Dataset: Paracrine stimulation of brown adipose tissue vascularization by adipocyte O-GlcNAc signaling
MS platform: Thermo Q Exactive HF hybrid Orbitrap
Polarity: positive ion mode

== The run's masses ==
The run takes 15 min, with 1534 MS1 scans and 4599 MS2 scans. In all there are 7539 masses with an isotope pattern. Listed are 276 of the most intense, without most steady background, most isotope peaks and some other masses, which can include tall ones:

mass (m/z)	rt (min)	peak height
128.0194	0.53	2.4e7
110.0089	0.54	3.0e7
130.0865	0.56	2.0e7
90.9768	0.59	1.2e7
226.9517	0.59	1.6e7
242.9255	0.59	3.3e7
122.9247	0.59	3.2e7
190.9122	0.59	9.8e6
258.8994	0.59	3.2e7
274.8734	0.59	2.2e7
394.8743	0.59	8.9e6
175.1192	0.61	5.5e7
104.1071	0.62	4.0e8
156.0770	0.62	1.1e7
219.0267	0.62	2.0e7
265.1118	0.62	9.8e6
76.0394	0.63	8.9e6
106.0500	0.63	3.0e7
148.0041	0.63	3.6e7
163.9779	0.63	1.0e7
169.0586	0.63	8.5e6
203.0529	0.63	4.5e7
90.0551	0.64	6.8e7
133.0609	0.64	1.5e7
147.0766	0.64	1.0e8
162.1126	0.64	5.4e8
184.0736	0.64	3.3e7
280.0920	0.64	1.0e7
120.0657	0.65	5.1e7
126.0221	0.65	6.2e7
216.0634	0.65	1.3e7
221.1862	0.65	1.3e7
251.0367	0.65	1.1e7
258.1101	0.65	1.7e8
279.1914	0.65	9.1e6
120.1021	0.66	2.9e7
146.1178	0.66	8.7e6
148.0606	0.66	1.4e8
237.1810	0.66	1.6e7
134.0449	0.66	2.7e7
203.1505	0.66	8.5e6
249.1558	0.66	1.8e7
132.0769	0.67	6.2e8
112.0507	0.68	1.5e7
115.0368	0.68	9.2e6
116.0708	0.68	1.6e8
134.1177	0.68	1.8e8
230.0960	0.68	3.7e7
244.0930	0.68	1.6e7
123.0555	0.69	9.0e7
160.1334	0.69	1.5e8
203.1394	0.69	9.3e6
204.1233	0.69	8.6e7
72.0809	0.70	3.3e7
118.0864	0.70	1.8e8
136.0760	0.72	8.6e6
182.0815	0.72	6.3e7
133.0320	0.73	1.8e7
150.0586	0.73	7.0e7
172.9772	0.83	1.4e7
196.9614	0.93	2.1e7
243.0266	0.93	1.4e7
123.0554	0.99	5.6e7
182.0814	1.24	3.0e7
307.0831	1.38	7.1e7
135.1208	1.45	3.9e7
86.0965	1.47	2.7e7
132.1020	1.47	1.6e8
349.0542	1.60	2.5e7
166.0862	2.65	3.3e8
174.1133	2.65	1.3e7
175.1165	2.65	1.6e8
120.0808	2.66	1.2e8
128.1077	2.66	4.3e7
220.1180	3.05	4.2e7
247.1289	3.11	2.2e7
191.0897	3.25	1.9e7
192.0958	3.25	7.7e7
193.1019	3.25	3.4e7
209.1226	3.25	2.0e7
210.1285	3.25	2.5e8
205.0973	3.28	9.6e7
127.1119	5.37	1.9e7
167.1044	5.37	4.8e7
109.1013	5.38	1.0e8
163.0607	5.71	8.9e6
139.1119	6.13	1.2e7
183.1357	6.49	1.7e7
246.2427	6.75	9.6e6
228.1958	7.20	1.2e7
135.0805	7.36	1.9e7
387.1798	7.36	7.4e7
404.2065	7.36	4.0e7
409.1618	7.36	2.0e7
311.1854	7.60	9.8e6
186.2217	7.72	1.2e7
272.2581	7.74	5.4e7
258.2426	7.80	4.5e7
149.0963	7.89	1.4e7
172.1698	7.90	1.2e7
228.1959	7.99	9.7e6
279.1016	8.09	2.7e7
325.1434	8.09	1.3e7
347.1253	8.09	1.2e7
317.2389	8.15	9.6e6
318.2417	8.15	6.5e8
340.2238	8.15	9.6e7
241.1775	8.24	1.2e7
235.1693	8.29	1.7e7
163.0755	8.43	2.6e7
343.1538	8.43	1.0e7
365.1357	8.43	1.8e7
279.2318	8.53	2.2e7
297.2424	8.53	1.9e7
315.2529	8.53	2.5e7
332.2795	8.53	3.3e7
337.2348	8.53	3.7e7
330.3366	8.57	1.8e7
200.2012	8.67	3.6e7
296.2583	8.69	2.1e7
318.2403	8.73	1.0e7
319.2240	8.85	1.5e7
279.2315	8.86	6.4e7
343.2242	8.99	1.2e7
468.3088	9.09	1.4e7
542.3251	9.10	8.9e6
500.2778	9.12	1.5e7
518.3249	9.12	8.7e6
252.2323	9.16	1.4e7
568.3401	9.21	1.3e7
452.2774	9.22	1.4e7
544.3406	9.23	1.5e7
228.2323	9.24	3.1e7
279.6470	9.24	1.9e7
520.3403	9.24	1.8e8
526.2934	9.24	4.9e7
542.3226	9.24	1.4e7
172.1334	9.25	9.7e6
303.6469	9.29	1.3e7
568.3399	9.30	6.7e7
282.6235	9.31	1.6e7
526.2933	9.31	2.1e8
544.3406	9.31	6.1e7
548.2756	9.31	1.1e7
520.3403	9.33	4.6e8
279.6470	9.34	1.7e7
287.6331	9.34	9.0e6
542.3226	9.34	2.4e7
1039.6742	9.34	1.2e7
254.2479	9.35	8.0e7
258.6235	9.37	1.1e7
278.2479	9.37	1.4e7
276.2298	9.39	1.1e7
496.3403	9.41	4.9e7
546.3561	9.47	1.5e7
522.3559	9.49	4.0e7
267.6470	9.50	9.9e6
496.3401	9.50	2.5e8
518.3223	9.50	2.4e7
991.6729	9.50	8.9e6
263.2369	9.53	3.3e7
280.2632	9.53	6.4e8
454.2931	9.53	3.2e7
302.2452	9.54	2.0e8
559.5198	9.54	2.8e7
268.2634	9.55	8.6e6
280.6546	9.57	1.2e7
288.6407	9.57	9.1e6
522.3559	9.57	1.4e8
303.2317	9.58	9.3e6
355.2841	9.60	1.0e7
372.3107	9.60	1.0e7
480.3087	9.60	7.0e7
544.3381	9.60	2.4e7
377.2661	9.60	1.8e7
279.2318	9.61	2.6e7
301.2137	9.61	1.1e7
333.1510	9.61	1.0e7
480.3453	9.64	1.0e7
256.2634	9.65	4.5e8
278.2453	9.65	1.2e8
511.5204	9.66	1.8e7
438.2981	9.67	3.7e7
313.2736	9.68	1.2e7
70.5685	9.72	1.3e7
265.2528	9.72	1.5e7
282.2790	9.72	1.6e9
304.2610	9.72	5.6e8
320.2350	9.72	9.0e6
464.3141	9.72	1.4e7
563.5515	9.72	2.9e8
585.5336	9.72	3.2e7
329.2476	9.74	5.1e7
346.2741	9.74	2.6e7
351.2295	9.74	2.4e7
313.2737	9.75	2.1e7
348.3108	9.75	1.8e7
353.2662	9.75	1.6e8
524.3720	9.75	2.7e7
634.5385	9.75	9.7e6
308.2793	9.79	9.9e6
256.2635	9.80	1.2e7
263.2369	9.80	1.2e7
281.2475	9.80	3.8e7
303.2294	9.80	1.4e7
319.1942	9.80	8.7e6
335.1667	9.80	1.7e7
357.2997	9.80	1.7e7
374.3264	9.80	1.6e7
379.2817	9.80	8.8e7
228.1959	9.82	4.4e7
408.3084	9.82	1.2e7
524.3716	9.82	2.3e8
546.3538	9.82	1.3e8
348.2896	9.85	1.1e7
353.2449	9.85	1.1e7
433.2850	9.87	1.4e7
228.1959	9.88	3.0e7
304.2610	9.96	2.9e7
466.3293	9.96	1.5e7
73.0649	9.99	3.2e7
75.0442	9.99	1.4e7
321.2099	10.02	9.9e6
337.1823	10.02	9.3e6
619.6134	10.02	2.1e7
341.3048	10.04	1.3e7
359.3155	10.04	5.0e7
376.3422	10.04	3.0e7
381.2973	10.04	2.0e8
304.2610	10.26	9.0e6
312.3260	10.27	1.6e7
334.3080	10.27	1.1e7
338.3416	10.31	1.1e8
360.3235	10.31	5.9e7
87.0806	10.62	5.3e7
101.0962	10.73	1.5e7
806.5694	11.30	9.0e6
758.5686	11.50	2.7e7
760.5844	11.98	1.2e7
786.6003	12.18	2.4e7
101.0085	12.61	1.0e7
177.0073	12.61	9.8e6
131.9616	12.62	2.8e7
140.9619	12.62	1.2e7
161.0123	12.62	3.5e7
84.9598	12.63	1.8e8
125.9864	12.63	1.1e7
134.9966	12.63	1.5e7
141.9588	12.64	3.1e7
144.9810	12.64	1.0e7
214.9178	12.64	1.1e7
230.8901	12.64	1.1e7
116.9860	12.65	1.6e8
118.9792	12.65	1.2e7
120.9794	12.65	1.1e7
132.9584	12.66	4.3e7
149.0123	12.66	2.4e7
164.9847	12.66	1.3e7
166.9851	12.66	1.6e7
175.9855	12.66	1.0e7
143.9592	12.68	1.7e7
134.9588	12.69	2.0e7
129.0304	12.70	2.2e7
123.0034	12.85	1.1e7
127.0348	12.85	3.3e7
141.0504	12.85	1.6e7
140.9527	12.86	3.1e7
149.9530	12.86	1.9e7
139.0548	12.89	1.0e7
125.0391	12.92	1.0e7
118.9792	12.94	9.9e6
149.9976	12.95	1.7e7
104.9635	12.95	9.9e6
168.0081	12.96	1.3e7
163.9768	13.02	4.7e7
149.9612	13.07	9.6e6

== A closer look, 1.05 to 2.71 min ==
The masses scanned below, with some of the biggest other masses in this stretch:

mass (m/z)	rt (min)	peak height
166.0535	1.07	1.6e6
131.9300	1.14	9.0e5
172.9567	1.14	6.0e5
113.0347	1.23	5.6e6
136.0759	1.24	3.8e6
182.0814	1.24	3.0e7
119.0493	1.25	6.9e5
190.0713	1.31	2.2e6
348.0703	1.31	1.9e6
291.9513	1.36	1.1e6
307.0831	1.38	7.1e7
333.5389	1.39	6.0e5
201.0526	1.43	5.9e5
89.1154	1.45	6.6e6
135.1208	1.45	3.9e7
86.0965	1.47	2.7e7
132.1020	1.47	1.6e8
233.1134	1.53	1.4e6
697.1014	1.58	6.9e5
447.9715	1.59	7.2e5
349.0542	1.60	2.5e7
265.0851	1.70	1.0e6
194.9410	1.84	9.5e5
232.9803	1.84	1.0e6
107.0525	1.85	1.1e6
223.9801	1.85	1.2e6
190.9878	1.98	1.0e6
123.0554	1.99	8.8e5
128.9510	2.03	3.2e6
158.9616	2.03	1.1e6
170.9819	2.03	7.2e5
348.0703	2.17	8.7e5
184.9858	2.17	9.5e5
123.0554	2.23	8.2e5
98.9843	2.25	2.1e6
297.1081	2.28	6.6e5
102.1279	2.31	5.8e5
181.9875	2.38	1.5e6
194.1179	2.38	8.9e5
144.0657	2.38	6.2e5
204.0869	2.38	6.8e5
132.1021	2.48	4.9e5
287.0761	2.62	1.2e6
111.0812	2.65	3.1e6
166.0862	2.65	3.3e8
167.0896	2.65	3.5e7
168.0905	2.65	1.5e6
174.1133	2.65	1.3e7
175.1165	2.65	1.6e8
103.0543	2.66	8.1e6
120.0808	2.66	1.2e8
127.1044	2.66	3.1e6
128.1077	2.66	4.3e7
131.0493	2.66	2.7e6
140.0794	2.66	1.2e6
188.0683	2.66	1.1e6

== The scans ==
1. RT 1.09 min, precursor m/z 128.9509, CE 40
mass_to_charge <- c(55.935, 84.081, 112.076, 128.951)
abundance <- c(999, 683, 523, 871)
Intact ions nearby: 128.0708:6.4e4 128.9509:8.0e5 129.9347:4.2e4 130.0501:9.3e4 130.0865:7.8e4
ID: Likely inorganic or metal-containing ion. A better scan would help confirm this. (p = 0.78)

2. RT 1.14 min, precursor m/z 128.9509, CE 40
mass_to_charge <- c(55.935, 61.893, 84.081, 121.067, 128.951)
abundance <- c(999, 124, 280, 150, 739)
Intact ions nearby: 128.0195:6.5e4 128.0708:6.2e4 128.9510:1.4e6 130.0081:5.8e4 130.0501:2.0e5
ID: Likely inorganic or metal-containing ion. A better scan would help confirm this. (p = 0.78)

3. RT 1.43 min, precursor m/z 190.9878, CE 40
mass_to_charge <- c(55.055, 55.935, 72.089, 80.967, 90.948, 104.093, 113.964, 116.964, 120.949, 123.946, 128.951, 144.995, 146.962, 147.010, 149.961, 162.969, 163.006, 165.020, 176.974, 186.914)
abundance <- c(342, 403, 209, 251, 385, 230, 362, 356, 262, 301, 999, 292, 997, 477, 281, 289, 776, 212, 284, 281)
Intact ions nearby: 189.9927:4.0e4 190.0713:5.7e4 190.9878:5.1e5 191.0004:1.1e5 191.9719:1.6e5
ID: Likely inorganic or metal-containing ion. (p = 0.65)

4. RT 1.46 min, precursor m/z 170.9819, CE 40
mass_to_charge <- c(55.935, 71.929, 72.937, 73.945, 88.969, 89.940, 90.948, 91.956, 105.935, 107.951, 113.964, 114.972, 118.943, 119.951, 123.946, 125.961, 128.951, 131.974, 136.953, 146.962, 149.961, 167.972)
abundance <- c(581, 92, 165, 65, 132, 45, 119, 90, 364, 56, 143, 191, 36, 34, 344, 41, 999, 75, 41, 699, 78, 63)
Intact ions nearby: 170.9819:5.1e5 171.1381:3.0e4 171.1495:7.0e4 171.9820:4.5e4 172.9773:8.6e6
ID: Likely inorganic or metal-containing ion. (p = 0.80)

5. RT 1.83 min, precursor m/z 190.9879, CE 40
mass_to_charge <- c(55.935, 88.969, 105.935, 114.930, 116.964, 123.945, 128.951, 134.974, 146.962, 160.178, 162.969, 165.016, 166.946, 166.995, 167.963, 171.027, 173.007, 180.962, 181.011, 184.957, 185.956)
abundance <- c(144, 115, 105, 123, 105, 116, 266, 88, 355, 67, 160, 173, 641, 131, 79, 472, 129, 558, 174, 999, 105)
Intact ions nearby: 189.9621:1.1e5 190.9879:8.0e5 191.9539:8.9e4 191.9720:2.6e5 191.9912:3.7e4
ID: Likely inorganic or metal-containing ion. (p = 0.80)

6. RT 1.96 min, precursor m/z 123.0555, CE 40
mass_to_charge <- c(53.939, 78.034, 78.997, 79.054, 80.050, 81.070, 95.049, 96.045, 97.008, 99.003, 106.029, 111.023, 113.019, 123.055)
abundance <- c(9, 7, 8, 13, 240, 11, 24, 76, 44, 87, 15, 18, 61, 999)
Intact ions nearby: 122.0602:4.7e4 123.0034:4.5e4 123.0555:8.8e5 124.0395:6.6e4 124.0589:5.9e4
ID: [M+H]+ of C6H6N2O, probably Nicotinamide, NC(=O)c1cccnc1. (p = 0.72).
Peak formulas, by exact mass:
  m/z 123.055 C6H7N2O+ (precursor)
  m/z 106.029 C6H4NO+ (NH3 lost)
  m/z 96.045 C5H6NO+ (HCN lost)
  m/z 80.050 C5H6N+ (HNCO lost)
Ranked candidates for C6H6N2O [M+H]+:
  Nicotinamide, NC(=O)c1cccnc1 72%
  none of these 28%

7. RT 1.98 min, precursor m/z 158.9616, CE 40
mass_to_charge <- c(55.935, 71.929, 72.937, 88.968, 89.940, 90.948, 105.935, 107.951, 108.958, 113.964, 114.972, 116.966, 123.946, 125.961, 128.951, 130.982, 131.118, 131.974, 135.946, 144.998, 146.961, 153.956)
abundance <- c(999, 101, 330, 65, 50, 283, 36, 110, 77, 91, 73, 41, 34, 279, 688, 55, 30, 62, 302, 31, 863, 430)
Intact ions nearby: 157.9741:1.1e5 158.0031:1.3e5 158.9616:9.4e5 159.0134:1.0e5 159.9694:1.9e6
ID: Likely salt cluster ion. (p = 0.80)

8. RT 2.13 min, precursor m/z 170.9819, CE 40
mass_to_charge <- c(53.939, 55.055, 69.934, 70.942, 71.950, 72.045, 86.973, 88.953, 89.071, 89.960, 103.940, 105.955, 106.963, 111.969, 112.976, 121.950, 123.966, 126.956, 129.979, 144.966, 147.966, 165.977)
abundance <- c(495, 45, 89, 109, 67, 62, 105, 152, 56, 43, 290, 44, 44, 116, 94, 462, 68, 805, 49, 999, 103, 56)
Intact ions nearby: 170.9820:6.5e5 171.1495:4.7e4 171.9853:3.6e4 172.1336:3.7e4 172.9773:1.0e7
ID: Likely inorganic or metal-containing ion. (p = 0.80)

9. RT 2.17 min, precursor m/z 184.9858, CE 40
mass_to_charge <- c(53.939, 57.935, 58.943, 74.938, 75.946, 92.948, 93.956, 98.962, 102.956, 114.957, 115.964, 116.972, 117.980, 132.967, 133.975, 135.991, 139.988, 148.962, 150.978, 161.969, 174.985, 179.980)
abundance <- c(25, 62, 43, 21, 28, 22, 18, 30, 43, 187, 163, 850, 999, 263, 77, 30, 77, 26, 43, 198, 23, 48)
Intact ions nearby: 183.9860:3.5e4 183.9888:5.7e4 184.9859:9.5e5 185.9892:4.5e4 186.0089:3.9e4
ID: Likely inorganic or metal-containing ion. (p = 0.80)

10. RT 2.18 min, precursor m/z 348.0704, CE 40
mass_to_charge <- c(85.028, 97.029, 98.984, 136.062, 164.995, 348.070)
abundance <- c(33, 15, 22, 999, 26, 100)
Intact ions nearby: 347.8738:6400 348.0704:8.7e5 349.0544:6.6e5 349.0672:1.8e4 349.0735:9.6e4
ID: [M+H]+ of C10H14N5O7P; best candidate, uncertain: adenosine 5'-monophosphate, Nc1ncnc2c1ncn2C1OC(COP(=O)(O)O)C(O)C1O. (p = 0.54). Class: Purine nucleotides.
Peak formulas, by exact mass:
  m/z 348.070 C10H15N5O7P+ (precursor)
  m/z 136.062 C5H6N5+
Ranked candidates for C10H14N5O7P [M+H]+:
  adenosine 5'-monophosphate, Nc1ncnc2c1ncn2C1OC(COP(=O)(O)O)C(O)C1O 54%
  2'-Adenylic acid, Nc1ncnc2c1ncn2C1OC(CO)C(O)C1OP(=O)(O)O 5%
  3'-AMP, Nc1ncnc2c1ncn2C1OC(CO)C(OP(=O)(O)O)C1O 4%
  7-(5-O-phosphono-ribofuranosyl)-7H-purin-2-amine, N=c1nc2ncn(C3OC(COP(=O)(O)O)C(O)C3O)c2c[nH]1 3%
  none of these 34%

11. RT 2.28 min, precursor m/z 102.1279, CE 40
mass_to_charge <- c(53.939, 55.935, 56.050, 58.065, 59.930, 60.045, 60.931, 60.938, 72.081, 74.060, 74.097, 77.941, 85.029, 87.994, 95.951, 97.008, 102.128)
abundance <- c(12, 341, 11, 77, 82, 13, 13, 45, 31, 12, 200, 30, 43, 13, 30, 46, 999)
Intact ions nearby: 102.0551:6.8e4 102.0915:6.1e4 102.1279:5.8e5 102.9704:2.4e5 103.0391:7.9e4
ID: Ion formula probably C6H16N+.

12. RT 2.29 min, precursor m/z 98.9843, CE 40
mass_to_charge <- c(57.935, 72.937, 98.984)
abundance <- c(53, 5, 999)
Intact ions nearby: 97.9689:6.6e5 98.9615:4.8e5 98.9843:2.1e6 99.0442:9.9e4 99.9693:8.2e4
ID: Likely inorganic or metal-containing ion. (p = 0.80)

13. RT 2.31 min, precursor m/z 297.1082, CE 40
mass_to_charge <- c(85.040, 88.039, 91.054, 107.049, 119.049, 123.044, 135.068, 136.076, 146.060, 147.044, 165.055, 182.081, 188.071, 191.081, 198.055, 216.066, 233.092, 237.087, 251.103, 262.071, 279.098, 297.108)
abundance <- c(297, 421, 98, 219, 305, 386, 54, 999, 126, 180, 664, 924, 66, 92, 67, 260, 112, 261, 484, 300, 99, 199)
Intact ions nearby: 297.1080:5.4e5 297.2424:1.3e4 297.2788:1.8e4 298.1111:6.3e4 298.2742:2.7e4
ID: Likely Aspartyltyrosine, NC(CC(=O)O)C(=O)NC(Cc1ccc(O)cc1)C(=O)O or a close isomer (C13H16N2O6, [M+H]+). (p = 0.73). Class: Carboxylic acids and derivatives.
Peak formulas, by exact mass:
  m/z 297.108 C13H17N2O6+ (precursor)
  m/z 279.098 C13H15N2O5+ (H2O lost)
  m/z 262.071 C13H12NO5+ (H2O + NH3 lost)
  m/z 251.103 C12H15N2O4+ (CH2O2 lost)
  m/z 237.087 C11H13N2O4+ (C2H4O2 lost)
  m/z 233.092 C12H13N2O3+ (CH2O2 + H2O lost)
  m/z 216.066 C12H10NO3+
  m/z 198.055 C12H8NO2+
  m/z 191.081 C10H11N2O2+ (C3H6O4 lost)
  m/z 188.071 C11H10NO2+ (C2H7NO4 lost)
  m/z 182.081 C9H12NO3+ (C4H5NO3 lost)
  m/z 165.055 C9H9O3+ (C4H8N2O3 lost)
  m/z 147.044 C9H7O2+ (C4H10N2O4 lost)
  m/z 146.060 C9H8NO+ (C4H9NO5 lost)
  m/z 136.076 C8H10NO+ (C5H7NO5 lost)
  m/z 123.044 C7H7O2+ (C6H10N2O4 lost)
  m/z 119.049 C8H7O+ (C5H10N2O5 lost)
  m/z 107.049 C7H7O+ (C6H10N2O5 lost)
  m/z 91.054 C7H7+
  m/z 88.039 C3H6NO2+
  m/z 85.040 C3H5N2O+

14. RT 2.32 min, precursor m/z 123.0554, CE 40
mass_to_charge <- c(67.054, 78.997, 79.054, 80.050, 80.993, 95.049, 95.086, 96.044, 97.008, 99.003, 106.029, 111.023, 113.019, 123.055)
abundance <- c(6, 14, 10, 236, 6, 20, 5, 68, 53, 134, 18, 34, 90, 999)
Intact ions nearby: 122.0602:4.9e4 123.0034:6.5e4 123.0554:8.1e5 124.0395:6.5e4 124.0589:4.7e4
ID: [M+H]+ of C6H6N2O, probably Nicotinamide, NC(=O)c1cccnc1.

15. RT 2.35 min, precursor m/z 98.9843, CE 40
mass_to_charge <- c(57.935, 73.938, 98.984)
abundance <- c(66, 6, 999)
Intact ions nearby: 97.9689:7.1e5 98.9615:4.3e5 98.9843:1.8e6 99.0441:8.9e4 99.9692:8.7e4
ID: Likely inorganic or metal-containing ion. (p = 0.80)

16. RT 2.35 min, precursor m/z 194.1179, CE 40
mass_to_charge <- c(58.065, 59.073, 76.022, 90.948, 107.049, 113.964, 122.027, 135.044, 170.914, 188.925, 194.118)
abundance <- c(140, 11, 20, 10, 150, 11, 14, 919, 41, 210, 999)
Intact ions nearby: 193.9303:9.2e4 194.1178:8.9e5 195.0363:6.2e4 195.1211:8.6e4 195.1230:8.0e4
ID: [M]+ of C11H16NO2; best candidate, uncertain: (4-carboxyphenyl)methyl-trimethylazanium, C[N+](C)(C)Cc1ccc(C(=O)O)cc1. (p = 0.67). Class: Benzene and substituted derivatives.
Peak formulas, by exact mass:
  m/z 194.118 C11H16NO2+ (precursor)
  m/z 135.044 C8H7O2+ (C3H9N lost)
  m/z 107.049 C7H7O+ (C4H9NO lost)
  m/z 58.065 C3H8N+ (C8H8O2 lost)
Ranked candidates for C11H16NO2 [M]+:
  (4-carboxyphenyl)methyl-trimethylazanium, C[N+](C)(C)Cc1ccc(C(=O)O)cc1 67%
  (3-carboxyphenyl)methyl-trimethylazanium, C[N+](C)(C)Cc1cccc(C(=O)O)c1 3%
  none of these 30%

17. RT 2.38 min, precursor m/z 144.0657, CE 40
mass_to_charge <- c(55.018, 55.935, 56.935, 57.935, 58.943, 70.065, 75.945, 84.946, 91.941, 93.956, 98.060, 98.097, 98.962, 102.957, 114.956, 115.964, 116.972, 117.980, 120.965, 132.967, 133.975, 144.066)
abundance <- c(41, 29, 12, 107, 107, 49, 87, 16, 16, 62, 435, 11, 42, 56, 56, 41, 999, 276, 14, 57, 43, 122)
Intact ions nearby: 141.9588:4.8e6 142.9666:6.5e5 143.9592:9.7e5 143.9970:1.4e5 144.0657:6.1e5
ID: Ion formula C6H10NO3+; adduct and structure open. May be an in-source fragment. Some main peaks are unassigned, so the spectrum may be mixed. The spectrum may be mixed.

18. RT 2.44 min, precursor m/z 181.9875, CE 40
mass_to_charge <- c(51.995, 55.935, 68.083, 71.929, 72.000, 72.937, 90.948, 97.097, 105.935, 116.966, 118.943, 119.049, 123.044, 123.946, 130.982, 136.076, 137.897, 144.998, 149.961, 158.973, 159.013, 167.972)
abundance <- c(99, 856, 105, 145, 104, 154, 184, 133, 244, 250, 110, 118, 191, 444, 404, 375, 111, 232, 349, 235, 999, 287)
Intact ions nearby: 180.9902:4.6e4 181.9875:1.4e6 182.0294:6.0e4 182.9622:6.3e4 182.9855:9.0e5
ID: Likely inorganic or metal-containing ion. (p = 0.80)

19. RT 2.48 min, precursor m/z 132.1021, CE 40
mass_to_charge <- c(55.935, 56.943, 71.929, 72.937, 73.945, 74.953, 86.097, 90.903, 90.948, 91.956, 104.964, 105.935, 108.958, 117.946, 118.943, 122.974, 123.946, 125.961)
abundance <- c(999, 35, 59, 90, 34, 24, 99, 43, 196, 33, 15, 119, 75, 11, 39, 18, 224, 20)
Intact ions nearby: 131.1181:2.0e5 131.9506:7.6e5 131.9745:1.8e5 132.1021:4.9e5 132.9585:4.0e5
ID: Ion formula C6H14NO2+; adduct and structure open. Some main peaks are unassigned, so the spectrum may be mixed. The spectrum may be mixed.

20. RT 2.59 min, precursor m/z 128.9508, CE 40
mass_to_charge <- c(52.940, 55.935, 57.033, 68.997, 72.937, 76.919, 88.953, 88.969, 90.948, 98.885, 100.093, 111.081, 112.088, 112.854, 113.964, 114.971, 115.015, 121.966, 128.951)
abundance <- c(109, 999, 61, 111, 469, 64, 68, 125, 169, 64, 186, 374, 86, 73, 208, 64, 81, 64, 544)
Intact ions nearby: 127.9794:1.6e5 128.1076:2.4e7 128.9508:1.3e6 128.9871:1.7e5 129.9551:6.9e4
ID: Reads as iron adduct ion (FeC2H3NO2+). (p = 0.97)

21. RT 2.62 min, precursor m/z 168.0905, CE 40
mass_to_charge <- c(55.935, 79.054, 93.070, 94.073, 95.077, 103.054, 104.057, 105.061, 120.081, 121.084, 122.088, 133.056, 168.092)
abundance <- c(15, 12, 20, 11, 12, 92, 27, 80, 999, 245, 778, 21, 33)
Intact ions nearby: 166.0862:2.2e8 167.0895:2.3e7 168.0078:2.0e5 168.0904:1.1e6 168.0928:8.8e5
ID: No annotation. The spectrum may be mixed.

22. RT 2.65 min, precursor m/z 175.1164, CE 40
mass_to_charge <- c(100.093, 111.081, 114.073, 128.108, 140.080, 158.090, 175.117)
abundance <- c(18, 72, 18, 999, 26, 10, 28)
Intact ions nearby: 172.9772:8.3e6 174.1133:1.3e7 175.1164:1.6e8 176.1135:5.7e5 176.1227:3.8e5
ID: Not annotated.

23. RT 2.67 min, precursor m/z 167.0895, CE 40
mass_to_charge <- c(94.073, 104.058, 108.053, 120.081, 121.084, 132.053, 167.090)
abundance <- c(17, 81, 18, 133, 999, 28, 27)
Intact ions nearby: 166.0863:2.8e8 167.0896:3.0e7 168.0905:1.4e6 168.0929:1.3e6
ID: Ion formula C9H12NO2+; adduct and structure open. The selected precursor is its M+1 isotope peak.

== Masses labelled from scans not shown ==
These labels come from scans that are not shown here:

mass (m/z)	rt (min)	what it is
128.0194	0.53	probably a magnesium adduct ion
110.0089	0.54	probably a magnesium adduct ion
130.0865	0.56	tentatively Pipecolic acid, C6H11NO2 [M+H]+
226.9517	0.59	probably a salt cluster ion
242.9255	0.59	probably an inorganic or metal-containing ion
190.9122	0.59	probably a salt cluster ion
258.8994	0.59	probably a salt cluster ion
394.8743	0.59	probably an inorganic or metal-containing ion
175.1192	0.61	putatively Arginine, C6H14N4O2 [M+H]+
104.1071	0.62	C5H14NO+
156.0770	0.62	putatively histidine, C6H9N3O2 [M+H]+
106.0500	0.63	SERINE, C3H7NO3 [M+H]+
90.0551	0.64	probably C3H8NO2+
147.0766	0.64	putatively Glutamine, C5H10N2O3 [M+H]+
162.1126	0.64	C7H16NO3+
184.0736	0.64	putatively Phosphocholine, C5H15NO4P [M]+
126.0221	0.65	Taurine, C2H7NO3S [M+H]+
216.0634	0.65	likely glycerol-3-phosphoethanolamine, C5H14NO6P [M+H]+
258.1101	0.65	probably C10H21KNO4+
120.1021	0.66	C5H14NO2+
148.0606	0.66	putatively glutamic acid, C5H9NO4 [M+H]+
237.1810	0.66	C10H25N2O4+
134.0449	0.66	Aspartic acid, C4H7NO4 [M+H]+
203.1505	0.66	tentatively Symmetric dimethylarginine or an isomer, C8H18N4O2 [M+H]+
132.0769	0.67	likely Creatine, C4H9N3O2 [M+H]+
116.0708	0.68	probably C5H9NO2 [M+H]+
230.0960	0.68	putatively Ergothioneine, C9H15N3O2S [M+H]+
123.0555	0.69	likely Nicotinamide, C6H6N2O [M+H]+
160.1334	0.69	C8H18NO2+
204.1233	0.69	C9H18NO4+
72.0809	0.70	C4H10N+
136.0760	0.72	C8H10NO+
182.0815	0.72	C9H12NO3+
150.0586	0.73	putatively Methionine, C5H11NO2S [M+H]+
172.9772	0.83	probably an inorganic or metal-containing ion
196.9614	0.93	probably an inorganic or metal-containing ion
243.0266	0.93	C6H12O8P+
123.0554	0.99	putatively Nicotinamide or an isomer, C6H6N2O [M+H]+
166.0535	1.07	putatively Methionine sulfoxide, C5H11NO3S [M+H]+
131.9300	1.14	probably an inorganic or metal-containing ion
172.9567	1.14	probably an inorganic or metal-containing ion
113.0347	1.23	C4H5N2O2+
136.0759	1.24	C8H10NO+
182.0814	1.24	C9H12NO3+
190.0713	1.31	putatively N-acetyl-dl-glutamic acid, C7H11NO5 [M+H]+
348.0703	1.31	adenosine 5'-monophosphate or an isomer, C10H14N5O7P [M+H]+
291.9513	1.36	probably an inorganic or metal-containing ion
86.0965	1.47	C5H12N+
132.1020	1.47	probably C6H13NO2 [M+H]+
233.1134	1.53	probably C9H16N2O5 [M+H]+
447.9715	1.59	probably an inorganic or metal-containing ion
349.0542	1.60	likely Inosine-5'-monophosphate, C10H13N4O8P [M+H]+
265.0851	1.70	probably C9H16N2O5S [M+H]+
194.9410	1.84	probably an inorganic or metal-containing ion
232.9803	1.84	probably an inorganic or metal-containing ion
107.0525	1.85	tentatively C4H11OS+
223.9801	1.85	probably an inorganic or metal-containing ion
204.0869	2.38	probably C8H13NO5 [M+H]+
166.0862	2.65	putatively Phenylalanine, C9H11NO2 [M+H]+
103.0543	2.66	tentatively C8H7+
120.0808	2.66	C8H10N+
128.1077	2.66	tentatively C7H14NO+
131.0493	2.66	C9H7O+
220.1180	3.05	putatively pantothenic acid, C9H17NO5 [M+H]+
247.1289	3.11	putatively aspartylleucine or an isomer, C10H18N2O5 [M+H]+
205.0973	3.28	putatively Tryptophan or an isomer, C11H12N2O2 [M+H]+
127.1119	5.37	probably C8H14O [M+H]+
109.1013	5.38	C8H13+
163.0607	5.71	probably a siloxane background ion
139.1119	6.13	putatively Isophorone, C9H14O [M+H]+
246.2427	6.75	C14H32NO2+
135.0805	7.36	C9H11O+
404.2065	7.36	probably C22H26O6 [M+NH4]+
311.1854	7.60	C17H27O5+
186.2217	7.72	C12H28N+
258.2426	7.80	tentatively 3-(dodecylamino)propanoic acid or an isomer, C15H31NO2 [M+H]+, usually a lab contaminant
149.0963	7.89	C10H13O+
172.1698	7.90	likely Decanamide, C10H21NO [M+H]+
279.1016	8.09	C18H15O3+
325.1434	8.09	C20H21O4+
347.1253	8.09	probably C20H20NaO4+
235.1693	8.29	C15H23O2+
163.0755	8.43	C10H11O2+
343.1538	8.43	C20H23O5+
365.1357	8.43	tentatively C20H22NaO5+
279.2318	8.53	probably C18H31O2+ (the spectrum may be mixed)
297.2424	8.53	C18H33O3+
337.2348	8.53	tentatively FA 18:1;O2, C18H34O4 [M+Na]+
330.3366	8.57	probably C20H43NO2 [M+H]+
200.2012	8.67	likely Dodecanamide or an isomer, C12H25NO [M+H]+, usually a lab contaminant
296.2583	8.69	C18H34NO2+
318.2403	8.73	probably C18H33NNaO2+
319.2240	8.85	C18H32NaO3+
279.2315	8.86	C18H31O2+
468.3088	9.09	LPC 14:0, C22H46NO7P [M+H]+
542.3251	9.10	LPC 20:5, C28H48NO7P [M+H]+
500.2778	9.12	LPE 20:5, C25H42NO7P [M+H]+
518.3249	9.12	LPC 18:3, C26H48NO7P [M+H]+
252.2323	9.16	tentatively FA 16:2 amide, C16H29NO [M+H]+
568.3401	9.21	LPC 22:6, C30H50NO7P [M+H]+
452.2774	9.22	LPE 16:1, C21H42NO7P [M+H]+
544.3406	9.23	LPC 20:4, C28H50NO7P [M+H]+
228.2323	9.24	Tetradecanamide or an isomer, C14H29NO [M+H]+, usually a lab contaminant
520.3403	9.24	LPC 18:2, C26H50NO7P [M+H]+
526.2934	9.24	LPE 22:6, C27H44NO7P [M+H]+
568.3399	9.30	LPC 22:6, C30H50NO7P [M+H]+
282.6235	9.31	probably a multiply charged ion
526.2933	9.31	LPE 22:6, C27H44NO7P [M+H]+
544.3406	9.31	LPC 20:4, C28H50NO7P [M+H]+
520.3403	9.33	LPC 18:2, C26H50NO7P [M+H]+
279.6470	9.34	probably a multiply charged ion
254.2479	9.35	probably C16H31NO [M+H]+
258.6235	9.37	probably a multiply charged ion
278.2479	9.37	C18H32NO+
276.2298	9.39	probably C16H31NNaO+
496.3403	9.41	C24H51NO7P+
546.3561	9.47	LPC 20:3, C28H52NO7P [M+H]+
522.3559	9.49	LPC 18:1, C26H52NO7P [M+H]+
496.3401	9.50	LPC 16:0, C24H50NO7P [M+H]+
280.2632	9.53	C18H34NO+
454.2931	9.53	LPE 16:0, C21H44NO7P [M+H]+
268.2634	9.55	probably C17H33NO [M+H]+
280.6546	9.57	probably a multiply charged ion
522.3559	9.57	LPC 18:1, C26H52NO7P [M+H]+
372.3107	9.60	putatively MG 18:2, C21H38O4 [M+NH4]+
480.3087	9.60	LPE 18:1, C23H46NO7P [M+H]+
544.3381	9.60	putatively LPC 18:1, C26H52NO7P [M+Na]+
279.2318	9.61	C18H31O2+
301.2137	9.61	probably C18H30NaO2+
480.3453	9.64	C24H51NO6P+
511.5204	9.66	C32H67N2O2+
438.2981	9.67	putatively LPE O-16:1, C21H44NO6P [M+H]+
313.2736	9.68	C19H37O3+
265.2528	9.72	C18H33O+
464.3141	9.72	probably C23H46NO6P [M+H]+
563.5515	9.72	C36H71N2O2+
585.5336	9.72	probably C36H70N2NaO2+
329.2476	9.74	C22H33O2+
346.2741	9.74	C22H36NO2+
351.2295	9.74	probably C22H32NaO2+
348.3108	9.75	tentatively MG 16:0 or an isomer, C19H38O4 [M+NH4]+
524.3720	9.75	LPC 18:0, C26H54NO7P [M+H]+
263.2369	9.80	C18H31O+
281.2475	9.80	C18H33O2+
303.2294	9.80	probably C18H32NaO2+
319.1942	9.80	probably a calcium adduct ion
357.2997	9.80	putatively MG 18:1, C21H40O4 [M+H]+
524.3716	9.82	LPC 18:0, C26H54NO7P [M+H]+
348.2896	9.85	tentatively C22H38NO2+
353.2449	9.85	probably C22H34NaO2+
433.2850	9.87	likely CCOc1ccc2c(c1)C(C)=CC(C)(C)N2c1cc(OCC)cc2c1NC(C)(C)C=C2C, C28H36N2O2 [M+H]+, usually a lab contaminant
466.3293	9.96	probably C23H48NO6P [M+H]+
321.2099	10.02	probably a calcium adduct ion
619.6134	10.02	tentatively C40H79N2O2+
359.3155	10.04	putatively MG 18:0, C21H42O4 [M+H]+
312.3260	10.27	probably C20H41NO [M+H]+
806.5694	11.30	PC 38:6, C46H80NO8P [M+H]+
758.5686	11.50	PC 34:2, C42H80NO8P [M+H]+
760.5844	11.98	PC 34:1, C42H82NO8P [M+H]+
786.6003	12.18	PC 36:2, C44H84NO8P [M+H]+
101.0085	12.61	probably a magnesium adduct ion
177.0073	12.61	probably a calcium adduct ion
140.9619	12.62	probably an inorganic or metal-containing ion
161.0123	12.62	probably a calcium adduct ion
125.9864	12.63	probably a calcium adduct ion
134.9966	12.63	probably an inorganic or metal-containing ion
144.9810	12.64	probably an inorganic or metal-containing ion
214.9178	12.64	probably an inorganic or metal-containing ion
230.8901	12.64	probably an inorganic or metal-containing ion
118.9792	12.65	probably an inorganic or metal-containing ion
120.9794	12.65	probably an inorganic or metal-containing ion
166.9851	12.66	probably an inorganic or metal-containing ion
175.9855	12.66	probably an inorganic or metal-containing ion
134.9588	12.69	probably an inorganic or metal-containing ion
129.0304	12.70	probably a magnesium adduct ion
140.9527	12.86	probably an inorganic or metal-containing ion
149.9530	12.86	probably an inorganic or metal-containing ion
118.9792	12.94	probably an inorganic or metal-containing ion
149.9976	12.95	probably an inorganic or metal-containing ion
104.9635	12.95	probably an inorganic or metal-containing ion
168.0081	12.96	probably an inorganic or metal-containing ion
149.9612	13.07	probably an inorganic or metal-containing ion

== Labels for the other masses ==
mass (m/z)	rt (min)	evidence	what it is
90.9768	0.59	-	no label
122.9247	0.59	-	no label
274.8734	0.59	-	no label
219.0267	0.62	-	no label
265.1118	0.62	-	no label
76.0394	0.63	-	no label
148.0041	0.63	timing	probably [M+Na]+ of the molecule that gives 126.0221 (Taurine)
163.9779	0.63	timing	probably [M+K]+ of the molecule that gives 126.0221 (Taurine)
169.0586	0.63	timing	probably [M+Na]+ of the molecule that gives 147.0766 (putatively Glutamine)
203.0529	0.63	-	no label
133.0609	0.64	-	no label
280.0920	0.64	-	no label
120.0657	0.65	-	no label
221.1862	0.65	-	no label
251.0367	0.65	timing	probably [2M+H]+ of the molecule that gives 126.0221 (Taurine)
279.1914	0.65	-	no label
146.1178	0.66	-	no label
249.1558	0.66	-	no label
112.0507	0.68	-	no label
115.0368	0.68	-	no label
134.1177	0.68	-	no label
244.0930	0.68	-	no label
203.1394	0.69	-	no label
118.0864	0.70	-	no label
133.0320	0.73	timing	probably [M+H-NH3]+ of the molecule that gives 150.0586 (putatively Methionine)
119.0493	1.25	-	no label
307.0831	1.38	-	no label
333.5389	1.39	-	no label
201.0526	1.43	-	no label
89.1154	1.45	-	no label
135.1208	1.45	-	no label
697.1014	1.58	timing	probably [2M+H]+ of the molecule that gives 349.0542 (likely Inosine-5'-monophosphate)
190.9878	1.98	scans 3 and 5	probably an inorganic or metal-containing ion
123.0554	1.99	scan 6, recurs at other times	likely Nicotinamide, C6H6N2O [M+H]+ (perhaps background, or a peak's tail)
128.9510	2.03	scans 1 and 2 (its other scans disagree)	probably an inorganic or metal-containing ion
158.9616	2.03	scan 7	probably a salt cluster ion
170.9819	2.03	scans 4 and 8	probably an inorganic or metal-containing ion
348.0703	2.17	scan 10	tentatively adenosine 5'-monophosphate, C10H14N5O7P [M+H]+
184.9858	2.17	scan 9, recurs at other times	probably an inorganic or metal-containing ion (perhaps background, or a peak's tail)
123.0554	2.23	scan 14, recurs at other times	likely Nicotinamide, C6H6N2O [M+H]+ (perhaps background, or a peak's tail)
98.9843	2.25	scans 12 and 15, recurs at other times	probably an inorganic or metal-containing ion (perhaps background, or a peak's tail)
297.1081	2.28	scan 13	likely Aspartyltyrosine or an isomer, C13H16N2O6 [M+H]+
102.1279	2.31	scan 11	tentatively C6H16N+
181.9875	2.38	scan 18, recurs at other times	probably an inorganic or metal-containing ion (perhaps background, or a peak's tail)
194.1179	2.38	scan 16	tentatively (4-carboxyphenyl)methyl-trimethylazanium, C11H16NO2 [M]+, usually a lab contaminant
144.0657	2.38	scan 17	probably C6H10NO3+ (the spectrum may be mixed)
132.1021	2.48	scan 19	probably C6H14NO2+ (the spectrum may be mixed)
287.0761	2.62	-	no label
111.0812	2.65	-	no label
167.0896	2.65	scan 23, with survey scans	probably an isotope peak of 166.0862
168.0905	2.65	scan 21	no label
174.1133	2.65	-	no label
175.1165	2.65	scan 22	no label
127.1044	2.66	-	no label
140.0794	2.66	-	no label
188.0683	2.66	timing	probably [M+Na]+ of the molecule that gives 166.0862 (putatively Phenylalanine)
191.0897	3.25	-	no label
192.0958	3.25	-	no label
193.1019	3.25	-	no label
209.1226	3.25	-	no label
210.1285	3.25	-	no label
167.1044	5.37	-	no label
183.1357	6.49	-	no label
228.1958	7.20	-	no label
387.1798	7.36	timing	probably [M+H]+ of the molecule that gives 404.2065 (C22H26O6)
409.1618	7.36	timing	probably [M+Na]+ of the molecule that gives 404.2065 (C22H26O6)
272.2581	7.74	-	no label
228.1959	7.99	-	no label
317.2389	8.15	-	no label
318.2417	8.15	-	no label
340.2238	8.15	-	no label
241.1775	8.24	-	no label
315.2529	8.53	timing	probably [M+H]+ of the molecule that gives 337.2348 (tentatively FA 18:1;O2)
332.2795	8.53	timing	probably [M+NH4]+ of the molecule that gives 337.2348 (tentatively FA 18:1;O2)
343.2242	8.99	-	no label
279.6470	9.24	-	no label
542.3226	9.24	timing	probably [M+Na]+ of the molecule that gives 520.3403 (LPC 18:2)
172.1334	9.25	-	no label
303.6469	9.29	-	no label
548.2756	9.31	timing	probably [M+Na]+ of the molecule that gives 526.2933 (LPE 22:6)
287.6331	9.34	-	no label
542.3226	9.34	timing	probably [M+Na]+ of the molecule that gives 520.3403 (LPC 18:2)
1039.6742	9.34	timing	probably [2M+H]+ of the molecule that gives 520.3403 (LPC 18:2)
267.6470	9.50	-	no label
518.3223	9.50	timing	probably [M+Na]+ of the molecule that gives 496.3401 (LPC 16:0)
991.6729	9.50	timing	probably [2M+H]+ of the molecule that gives 496.3401 (LPC 16:0)
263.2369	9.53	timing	probably [M+H-NH3]+ of the molecule that gives 280.2632 (C18H33NO)
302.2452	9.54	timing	probably [M+Na]+ of the molecule that gives 280.2632 (C18H33NO)
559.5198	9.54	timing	probably [2M+H]+ of the molecule that gives 280.2632 (C18H33NO)
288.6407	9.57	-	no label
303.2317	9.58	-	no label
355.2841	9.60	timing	probably [M+H]+ of the molecule that gives 372.3107 (putatively MG 18:2)
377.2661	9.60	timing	probably [M+Na]+ of the molecule that gives 372.3107 (putatively MG 18:2)
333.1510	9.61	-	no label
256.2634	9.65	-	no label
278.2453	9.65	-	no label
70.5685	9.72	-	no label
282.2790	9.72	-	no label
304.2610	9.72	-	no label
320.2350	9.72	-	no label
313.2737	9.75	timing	probably [M+H-H2O]+ of the molecule that gives 348.3108 (tentatively MG 16:0 or an isomer)
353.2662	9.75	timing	probably [M+Na]+ of the molecule that gives 348.3108 (tentatively MG 16:0 or an isomer)
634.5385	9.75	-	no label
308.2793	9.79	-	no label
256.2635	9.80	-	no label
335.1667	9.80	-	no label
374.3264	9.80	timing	probably [M+NH4]+ of the molecule that gives 357.2997 (putatively MG 18:1)
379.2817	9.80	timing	probably [M+Na]+ of the molecule that gives 357.2997 (putatively MG 18:1)
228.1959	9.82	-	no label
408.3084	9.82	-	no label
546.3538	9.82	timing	probably [M+Na]+ of the molecule that gives 524.3716 (LPC 18:0)
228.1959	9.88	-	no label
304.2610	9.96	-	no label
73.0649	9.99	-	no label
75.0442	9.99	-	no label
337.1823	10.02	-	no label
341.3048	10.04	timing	probably [M+H-H2O]+ of the molecule that gives 359.3155 (putatively MG 18:0)
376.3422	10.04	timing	probably [M+NH4]+ of the molecule that gives 359.3155 (putatively MG 18:0)
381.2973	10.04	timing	probably [M+Na]+ of the molecule that gives 359.3155 (putatively MG 18:0)
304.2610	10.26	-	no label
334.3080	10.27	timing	probably [M+Na]+ of the molecule that gives 312.3260 (C20H41NO)
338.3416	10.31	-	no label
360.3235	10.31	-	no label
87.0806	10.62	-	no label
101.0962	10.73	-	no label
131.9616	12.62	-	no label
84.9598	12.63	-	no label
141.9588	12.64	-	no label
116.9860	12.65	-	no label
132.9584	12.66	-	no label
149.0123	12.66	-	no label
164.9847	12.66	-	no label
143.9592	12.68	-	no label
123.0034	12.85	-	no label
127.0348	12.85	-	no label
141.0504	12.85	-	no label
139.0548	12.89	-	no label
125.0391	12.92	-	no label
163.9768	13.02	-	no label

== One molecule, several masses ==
- At 0.64 min, 2 masses probably come from one molecule, putatively Glutamine (C5H10N2O3): 147.0766 [M+H]+ and 169.0586 [M+Na]+.
- At 0.65 min, 4 masses probably come from one molecule, Taurine (C2H7NO3S): 126.0221 [M+H]+, 148.0041 [M+Na]+, 163.9779 [M+K]+ and 251.0367 [2M+H]+.
- At 0.73 min, 2 masses probably come from one molecule, putatively Methionine (C5H11NO2S): 150.0586 [M+H]+ and 133.0320 [M+H-NH3]+.
- At 1.60 min, 2 masses probably come from one molecule, likely Inosine-5'-monophosphate (C10H13N4O8P): 349.0542 [M+H]+ and 697.1014 [2M+H]+.
- At 2.65 min, 2 masses probably come from one molecule, putatively Phenylalanine (C9H11NO2): 166.0862 [M+H]+ and 188.0683 [M+Na]+.
- At 7.36 min, 3 masses probably come from one molecule, C22H26O6: 404.2065 [M+NH4]+, 387.1798 [M+H]+ and 409.1618 [M+Na]+.
- At 8.53 min, 3 masses probably come from one molecule, tentatively FA 18:1;O2 (C18H34O4): 337.2348 [M+Na]+, 315.2529 [M+H]+ and 332.2795 [M+NH4]+.
- At 9.24 min, 2 masses probably come from one molecule, LPC 18:2 (C26H50NO7P): 520.3403 [M+H]+ and 542.3226 [M+Na]+.
- At 9.31 min, 2 masses probably come from one molecule, LPE 22:6 (C27H44NO7P): 526.2933 [M+H]+ and 548.2756 [M+Na]+.
- At 9.33 min, 3 masses probably come from one molecule, LPC 18:2 (C26H50NO7P): 520.3403 [M+H]+, 542.3226 [M+Na]+ and 1039.6742 [2M+H]+.
- At 9.50 min, 3 masses probably come from one molecule, LPC 16:0 (C24H50NO7P): 496.3401 [M+H]+, 518.3223 [M+Na]+ and 991.6729 [2M+H]+.
- At 9.53 min, 4 masses probably come from one molecule, C18H33NO: 280.2632 [M+H]+, 302.2452 [M+Na]+, 559.5198 [2M+H]+ and 263.2369 [M+H-NH3]+.
- At 9.60 min, 3 masses probably come from one molecule, putatively MG 18:2 (C21H38O4): 372.3107 [M+NH4]+, 355.2841 [M+H]+ and 377.2661 [M+Na]+.
- At 9.75 min, 3 masses probably come from one molecule, tentatively MG 16:0 or an isomer (C19H38O4): 348.3108 [M+NH4]+, 353.2662 [M+Na]+ and 313.2737 [M+H-H2O]+.
- At 9.80 min, 3 masses probably come from one molecule, putatively MG 18:1 (C21H40O4): 357.2997 [M+H]+, 379.2817 [M+Na]+ and 374.3264 [M+NH4]+.
- At 9.82 min, 2 masses probably come from one molecule, LPC 18:0 (C26H54NO7P): 524.3716 [M+H]+ and 546.3538 [M+Na]+.
- At 10.04 min, 4 masses probably come from one molecule, putatively MG 18:0 (C21H42O4): 359.3155 [M+H]+, 381.2973 [M+Na]+, 376.3422 [M+NH4]+ and 341.3048 [M+H-H2O]+.
- At 10.27 min, 2 masses probably come from one molecule, C20H41NO: 312.3260 [M+H]+ and 334.3080 [M+Na]+.